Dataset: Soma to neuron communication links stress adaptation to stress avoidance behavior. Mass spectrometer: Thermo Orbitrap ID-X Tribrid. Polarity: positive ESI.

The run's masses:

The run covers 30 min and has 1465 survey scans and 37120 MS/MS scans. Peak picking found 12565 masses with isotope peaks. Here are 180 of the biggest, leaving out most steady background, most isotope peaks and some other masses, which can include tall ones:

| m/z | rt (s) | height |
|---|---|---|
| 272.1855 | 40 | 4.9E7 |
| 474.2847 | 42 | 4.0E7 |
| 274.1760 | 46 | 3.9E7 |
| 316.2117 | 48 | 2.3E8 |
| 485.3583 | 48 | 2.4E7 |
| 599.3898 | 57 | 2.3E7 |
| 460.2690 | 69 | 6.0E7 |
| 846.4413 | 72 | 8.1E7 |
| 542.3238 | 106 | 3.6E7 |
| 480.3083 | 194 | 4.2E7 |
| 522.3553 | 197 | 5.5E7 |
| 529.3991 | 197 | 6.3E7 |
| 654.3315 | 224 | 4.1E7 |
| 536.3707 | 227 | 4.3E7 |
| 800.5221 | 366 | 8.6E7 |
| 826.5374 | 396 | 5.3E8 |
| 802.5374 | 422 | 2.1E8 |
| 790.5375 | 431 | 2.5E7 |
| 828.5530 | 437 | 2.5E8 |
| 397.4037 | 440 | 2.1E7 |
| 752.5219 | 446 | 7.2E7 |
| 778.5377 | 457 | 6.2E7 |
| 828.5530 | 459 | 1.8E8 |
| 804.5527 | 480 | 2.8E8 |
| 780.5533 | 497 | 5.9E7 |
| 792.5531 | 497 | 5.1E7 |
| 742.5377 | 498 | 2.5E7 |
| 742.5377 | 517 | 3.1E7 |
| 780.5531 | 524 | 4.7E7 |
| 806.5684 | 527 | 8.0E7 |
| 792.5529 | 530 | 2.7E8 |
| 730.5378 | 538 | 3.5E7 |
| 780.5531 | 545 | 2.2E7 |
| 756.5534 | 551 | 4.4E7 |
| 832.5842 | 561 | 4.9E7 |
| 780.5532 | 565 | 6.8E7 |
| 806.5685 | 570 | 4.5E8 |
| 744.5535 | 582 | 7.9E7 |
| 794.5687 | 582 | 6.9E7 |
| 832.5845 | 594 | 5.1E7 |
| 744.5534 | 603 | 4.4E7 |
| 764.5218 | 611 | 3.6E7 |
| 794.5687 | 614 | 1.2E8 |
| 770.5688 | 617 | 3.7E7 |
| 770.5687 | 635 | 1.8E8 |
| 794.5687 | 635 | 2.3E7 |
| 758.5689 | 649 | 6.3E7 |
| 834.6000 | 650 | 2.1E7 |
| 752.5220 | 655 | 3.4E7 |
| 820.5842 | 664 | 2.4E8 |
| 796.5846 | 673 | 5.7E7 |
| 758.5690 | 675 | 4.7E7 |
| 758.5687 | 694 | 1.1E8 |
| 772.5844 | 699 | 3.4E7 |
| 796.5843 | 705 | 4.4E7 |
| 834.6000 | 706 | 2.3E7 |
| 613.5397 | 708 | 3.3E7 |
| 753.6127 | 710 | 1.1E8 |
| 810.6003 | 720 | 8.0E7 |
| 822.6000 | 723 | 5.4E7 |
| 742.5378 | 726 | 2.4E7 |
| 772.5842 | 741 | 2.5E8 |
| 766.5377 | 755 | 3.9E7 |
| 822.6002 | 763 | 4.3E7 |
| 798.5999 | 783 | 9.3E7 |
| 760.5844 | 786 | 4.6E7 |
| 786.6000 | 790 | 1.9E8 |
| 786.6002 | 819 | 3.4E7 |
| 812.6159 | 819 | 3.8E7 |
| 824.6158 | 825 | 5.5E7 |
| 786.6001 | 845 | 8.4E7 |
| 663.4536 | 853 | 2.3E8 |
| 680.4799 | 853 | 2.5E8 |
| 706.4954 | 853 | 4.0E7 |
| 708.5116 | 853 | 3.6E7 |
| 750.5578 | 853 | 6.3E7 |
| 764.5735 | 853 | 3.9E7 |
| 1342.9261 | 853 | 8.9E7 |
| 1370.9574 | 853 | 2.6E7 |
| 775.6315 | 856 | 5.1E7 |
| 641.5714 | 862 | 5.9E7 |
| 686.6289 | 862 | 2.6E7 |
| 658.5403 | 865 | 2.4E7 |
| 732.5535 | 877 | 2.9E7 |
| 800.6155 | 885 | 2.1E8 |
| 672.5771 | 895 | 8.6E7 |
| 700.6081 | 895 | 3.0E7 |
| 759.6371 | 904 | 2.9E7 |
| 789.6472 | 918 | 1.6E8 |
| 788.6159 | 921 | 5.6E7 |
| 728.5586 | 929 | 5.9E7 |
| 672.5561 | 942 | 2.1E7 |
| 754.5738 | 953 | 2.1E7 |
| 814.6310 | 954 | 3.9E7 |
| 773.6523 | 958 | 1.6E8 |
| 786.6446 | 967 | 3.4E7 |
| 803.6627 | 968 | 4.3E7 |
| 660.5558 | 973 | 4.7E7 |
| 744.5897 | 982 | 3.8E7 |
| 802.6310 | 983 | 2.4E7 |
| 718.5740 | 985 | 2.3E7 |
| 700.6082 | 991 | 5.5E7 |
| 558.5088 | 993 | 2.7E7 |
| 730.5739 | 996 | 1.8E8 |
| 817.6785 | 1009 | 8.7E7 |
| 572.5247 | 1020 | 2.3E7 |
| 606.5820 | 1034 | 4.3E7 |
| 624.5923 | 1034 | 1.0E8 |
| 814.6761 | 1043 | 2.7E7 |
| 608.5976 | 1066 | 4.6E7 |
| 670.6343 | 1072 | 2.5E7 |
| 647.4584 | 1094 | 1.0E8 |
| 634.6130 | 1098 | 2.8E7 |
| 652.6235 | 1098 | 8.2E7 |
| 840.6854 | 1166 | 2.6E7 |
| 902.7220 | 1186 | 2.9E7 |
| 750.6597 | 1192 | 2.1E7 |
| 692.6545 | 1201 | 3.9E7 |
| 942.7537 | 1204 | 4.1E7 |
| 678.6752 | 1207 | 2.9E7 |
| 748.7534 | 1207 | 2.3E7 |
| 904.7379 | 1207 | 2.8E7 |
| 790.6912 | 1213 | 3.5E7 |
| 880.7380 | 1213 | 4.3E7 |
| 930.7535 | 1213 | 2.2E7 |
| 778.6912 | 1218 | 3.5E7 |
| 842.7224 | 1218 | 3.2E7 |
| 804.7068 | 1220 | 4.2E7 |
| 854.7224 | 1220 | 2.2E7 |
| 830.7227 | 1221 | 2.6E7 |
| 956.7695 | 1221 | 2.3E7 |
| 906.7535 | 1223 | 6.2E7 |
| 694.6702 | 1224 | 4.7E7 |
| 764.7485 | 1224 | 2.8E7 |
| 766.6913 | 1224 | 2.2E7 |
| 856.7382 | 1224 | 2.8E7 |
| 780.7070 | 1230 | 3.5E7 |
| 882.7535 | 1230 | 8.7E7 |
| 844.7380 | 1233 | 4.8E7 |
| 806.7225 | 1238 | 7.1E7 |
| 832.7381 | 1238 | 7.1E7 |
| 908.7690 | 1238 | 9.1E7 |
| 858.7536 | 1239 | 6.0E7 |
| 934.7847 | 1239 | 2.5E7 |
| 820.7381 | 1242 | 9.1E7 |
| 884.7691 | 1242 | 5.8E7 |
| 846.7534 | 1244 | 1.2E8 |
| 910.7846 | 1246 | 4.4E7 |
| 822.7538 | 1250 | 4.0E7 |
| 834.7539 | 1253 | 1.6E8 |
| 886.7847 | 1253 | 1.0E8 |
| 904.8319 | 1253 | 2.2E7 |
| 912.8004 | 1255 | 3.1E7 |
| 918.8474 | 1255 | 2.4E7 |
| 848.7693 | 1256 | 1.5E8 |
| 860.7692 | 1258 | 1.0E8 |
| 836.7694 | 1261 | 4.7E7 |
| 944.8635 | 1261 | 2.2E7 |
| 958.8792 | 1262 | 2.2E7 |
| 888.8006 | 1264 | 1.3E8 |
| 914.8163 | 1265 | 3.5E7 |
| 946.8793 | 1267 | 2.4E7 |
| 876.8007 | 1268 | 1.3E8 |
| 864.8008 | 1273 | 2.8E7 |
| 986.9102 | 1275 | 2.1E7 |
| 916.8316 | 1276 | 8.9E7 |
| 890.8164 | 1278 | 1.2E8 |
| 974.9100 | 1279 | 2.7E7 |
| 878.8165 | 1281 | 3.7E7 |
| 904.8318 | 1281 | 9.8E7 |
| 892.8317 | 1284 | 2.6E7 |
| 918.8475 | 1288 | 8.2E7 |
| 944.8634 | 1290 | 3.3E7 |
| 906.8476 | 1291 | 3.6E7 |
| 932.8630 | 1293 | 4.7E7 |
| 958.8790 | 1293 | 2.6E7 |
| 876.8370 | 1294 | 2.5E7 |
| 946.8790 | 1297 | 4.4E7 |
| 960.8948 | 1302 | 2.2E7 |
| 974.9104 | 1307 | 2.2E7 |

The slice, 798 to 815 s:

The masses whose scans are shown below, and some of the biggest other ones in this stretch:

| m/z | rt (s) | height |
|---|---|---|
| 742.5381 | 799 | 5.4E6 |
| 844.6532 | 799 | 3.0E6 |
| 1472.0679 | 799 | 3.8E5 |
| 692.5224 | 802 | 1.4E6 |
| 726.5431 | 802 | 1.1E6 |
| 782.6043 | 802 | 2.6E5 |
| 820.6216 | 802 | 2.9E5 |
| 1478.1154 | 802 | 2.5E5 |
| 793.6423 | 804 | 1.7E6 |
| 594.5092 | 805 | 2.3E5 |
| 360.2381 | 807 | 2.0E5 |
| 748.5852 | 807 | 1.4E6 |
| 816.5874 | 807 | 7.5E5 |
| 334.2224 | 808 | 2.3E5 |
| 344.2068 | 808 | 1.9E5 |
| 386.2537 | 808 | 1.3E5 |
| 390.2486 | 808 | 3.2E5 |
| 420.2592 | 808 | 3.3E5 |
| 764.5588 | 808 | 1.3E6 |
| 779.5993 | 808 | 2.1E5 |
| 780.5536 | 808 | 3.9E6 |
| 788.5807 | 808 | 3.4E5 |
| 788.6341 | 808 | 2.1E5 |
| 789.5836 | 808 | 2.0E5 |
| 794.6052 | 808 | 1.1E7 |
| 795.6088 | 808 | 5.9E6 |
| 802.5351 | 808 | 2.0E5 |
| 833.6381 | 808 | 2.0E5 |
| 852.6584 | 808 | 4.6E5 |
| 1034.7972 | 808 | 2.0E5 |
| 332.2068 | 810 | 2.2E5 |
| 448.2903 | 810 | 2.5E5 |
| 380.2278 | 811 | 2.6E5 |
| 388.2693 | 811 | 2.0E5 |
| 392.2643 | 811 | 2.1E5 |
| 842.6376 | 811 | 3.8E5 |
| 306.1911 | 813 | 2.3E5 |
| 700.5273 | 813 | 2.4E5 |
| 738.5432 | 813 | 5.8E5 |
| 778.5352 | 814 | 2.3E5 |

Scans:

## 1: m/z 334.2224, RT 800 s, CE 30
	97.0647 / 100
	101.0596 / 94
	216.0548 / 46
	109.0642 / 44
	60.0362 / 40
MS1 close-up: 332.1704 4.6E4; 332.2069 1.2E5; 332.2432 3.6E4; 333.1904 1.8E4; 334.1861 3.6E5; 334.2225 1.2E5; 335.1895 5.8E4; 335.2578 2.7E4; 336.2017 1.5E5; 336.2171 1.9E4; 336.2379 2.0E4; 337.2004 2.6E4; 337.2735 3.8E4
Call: Tentative composition C16H32NO6+. The spectrum may be mixed.
Ranked candidates for C16H28O6 [M+NH4]+: CCCCOC1C(C2COC(C)(C)O2)OC2OC(C)(C)OC21, p=0.15 | something else, p=0.85
Peaks: m/z 97.0647 C6H9O+ | m/z 101.0596 C5H9O2+ | m/z 109.0642 C7H9O+

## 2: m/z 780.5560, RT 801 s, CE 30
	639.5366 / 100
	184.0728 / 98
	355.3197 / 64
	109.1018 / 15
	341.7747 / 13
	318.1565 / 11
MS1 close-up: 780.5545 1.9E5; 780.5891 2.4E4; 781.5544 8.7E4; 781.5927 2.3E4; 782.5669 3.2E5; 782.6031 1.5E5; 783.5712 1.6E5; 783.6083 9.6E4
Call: Ion formula C44H79NO8P+; adduct and structure open.
Peaks: m/z 109.1018 C8H13+ | m/z 184.0728 C5H15NO4P+ | m/z 355.3197 C22H43O3+

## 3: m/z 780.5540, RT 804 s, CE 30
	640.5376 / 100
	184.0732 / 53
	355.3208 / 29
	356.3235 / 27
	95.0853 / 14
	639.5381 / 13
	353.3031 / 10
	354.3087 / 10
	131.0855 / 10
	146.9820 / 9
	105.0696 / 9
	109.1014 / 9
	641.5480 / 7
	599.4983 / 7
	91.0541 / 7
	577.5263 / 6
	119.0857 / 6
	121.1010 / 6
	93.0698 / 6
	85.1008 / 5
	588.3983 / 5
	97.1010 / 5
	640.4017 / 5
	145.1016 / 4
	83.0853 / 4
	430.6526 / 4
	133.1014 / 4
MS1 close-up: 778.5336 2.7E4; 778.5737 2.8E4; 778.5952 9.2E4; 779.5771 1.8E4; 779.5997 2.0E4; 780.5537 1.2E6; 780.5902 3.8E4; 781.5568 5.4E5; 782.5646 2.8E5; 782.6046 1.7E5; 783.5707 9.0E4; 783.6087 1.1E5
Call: Ion formula C44H79NO8P+; adduct and structure open.

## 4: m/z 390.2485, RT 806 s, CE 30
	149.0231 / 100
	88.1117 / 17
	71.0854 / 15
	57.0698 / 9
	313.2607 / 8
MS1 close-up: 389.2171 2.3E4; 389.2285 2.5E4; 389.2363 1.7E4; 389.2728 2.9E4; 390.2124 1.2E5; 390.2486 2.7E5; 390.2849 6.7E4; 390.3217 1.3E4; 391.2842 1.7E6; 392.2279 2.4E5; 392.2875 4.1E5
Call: Small ions: 88.1117 C5H14N+, 71.0854 C5H11+, 57.0698 C4H9+.

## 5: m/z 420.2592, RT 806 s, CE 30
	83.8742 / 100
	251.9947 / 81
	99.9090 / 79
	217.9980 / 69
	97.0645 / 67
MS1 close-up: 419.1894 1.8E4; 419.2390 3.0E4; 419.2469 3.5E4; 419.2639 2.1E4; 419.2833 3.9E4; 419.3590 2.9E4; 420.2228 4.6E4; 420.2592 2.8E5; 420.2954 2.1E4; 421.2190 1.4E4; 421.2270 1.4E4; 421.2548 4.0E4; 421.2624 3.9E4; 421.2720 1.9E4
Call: Tentative composition C20H38NO8+. Another ion of the same compound would help confirm this. Much of the strong signal is not assigned to this ion.

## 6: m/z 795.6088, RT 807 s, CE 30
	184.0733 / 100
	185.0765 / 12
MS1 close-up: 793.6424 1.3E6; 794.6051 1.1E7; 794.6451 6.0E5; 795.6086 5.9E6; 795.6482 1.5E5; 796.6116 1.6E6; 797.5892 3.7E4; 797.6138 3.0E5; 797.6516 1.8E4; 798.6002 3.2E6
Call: Likely the lipid PC O-38:5 (C46H84NO7P, [M+H]+). The selected precursor is its M+1 isotope peak.

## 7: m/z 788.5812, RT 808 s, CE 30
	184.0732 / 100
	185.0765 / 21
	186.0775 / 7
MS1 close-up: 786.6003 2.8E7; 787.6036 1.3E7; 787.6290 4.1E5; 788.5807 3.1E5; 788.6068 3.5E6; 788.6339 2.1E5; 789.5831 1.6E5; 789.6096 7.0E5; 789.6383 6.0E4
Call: Tentative composition C43H83NO9P+. The spectrum may be mixed.
Peaks: m/z 184.0732 C5H15NO4P+

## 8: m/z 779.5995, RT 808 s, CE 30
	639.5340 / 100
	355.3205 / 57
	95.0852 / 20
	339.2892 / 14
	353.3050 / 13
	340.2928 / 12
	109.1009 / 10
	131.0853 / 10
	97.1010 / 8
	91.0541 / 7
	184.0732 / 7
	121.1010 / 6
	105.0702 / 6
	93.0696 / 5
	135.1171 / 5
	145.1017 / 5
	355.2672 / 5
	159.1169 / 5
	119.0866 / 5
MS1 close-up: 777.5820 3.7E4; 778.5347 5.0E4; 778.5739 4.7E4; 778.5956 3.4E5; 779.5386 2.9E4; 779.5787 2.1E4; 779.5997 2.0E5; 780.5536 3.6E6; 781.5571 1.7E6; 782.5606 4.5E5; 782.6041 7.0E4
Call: Tentative composition C42H85NO9P+. The selected precursor is its M+1 isotope peak.

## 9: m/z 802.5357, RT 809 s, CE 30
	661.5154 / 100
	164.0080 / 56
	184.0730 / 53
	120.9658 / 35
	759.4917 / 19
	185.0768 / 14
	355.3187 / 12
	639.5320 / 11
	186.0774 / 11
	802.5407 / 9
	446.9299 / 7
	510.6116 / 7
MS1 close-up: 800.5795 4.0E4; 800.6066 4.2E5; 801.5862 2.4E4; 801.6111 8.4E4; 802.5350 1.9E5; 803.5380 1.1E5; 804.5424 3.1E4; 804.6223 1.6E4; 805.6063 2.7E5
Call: Tentative composition C44H78NNaO8P+. Class: Glycerophospholipids.
Peaks: m/z 164.0080 C2H8NNaO4P+ | m/z 759.4917 C42H73NaO8P+ (C2H5N lost) | m/z 802.5407 precursor

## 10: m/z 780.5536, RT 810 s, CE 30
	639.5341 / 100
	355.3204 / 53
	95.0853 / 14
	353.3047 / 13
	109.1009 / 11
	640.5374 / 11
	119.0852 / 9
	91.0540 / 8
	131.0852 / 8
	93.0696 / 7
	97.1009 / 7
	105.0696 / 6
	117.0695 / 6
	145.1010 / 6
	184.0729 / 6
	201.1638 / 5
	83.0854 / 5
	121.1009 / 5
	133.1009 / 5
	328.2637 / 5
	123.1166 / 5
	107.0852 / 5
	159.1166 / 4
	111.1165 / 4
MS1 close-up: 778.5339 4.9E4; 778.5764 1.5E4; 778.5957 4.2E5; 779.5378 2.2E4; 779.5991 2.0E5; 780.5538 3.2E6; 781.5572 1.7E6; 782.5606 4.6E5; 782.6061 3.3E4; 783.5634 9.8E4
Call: Ion formula C44H79NO8P+; adduct and structure open. Class: Glycerophospholipids.
Peaks: m/z 83.0854 C6H11+ | m/z 91.0540 C7H7+ | m/z 93.0696 C7H9+ | m/z 95.0853 C7H11+ | m/z 97.1009 C7H13+ | m/z 105.0696 C8H9+ | m/z 107.0852 C8H11+ | m/z 109.1009 C8H13+ | m/z 111.1165 C8H15+ | m/z 117.0695 C9H9+ | m/z 119.0852 C9H11+ | m/z 121.1009 C9H13+ | m/z 123.1166 C9H15+ | m/z 131.0852 C10H11+ | m/z 133.1009 C10H13+ | m/z 145.1010 C11H13+ | m/z 159.1166 C12H15+ | m/z 184.0729 C5H15NO4P+ | m/z 201.1638 C15H21+ | m/z 328.2637 C22H34NO+ | m/z 353.3047 C22H41O3+ | m/z 355.3204 C22H43O3+ | m/z 639.5341 C42H71O4+

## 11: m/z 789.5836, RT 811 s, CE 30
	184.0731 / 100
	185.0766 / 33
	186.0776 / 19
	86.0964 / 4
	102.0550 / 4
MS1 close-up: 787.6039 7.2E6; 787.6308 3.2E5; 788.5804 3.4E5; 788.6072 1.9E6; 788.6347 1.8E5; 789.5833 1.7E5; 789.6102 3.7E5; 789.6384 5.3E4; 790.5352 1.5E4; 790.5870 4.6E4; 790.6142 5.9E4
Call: Tentative composition C43H83NO9P+. The spectrum may be mixed.

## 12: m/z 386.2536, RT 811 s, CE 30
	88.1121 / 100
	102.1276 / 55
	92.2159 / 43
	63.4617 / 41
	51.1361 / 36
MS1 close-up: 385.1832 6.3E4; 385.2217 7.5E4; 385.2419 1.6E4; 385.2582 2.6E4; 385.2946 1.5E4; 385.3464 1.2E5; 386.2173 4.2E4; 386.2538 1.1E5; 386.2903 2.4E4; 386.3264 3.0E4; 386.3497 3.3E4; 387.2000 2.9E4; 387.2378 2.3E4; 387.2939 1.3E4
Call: Tentative composition C20H36NO6+. A better scan would help confirm this. The spectrum may be mixed.
Peaks: m/z 88.1121 C5H14N+ | m/z 102.1276 C6H16N+

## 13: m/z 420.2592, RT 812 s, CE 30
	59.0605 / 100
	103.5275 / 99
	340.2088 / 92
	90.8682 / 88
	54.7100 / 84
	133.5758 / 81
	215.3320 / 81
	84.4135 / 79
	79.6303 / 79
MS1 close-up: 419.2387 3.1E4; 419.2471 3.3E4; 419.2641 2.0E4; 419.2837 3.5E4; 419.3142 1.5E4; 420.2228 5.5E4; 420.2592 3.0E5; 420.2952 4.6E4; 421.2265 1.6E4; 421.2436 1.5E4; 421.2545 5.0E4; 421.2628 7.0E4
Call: Tentative composition C20H38NO8+. A better scan would help confirm this. Much of the strong signal is not assigned to this ion.

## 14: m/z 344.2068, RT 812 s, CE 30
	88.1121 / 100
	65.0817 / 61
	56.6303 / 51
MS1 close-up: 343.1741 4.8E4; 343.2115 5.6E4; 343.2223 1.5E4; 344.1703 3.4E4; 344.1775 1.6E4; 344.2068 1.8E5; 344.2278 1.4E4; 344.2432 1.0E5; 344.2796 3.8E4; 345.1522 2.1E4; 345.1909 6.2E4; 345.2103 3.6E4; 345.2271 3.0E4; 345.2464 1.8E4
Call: Tentative composition C17H30NO6+. Another ion of the same compound would help confirm this. Much of the strong signal is not assigned to this ion. The spectrum may be mixed.

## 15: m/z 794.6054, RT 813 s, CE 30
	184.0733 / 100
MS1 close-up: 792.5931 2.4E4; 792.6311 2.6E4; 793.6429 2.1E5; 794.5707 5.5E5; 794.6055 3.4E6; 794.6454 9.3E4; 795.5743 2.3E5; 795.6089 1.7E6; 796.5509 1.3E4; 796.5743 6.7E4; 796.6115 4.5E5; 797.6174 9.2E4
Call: Level 3: PC O-38:5 | C46H84NO7P | [M+H]+.
Peaks: m/z 184.0733 C5H15NO4P+

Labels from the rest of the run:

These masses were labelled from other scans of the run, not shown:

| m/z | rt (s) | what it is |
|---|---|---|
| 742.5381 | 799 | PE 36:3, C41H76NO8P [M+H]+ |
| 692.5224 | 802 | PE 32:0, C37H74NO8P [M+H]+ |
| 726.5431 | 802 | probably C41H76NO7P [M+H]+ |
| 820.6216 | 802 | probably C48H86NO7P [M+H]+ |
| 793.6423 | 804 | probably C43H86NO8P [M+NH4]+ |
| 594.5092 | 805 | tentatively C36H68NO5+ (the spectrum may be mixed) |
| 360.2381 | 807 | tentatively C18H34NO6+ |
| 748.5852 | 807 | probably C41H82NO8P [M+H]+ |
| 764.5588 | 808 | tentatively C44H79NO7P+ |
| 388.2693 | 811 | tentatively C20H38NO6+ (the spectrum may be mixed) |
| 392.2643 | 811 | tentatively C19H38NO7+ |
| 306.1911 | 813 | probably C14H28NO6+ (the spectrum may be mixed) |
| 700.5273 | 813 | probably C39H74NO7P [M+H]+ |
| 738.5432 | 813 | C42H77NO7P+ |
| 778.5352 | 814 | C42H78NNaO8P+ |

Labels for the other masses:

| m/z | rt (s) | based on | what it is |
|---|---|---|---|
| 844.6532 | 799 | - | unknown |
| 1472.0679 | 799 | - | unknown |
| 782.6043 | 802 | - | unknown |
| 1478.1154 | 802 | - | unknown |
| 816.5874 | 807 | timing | probably [M+Na]+ of the molecule that gives 794.6052 (PC O-38:5) |
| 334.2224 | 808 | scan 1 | tentatively C16H32NO6+ (the spectrum may be mixed) |
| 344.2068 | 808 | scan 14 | tentatively C17H30NO6+ (the spectrum may be mixed) |
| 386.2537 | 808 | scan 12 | tentatively C20H36NO6+ (the spectrum may be mixed) |
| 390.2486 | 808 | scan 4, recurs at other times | unknown (perhaps background, or a peak's tail) |
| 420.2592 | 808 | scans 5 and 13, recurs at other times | tentatively C20H38NO8+ (the spectrum may be mixed) (perhaps background, or a peak's tail) |
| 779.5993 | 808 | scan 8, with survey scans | probably an isotope peak of 778.5956 |
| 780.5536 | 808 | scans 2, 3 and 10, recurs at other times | C44H79NO8P+ (perhaps background, or a peak's tail) |
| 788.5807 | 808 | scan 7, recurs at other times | tentatively C43H83NO9P+ (the spectrum may be mixed) (perhaps background, or a peak's tail) |
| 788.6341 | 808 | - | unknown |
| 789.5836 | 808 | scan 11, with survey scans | probably an isotope peak of 788.5807 |
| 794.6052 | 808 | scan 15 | PC O-38:5, C46H84NO7P [M+H]+ |
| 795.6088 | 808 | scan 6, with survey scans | probably an isotope peak of 794.6052 |
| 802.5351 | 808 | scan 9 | tentatively C44H78NNaO8P+ |
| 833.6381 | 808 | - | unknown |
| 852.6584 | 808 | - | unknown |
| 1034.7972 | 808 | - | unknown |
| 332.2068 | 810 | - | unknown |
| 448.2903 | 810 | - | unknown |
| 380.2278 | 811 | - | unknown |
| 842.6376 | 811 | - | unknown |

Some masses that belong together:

- At 808 s, 2 masses probably come from one molecule, PC O-38:5 (C46H84NO7P): 794.6052 [M+H]+ and 816.5874 [M+Na]+.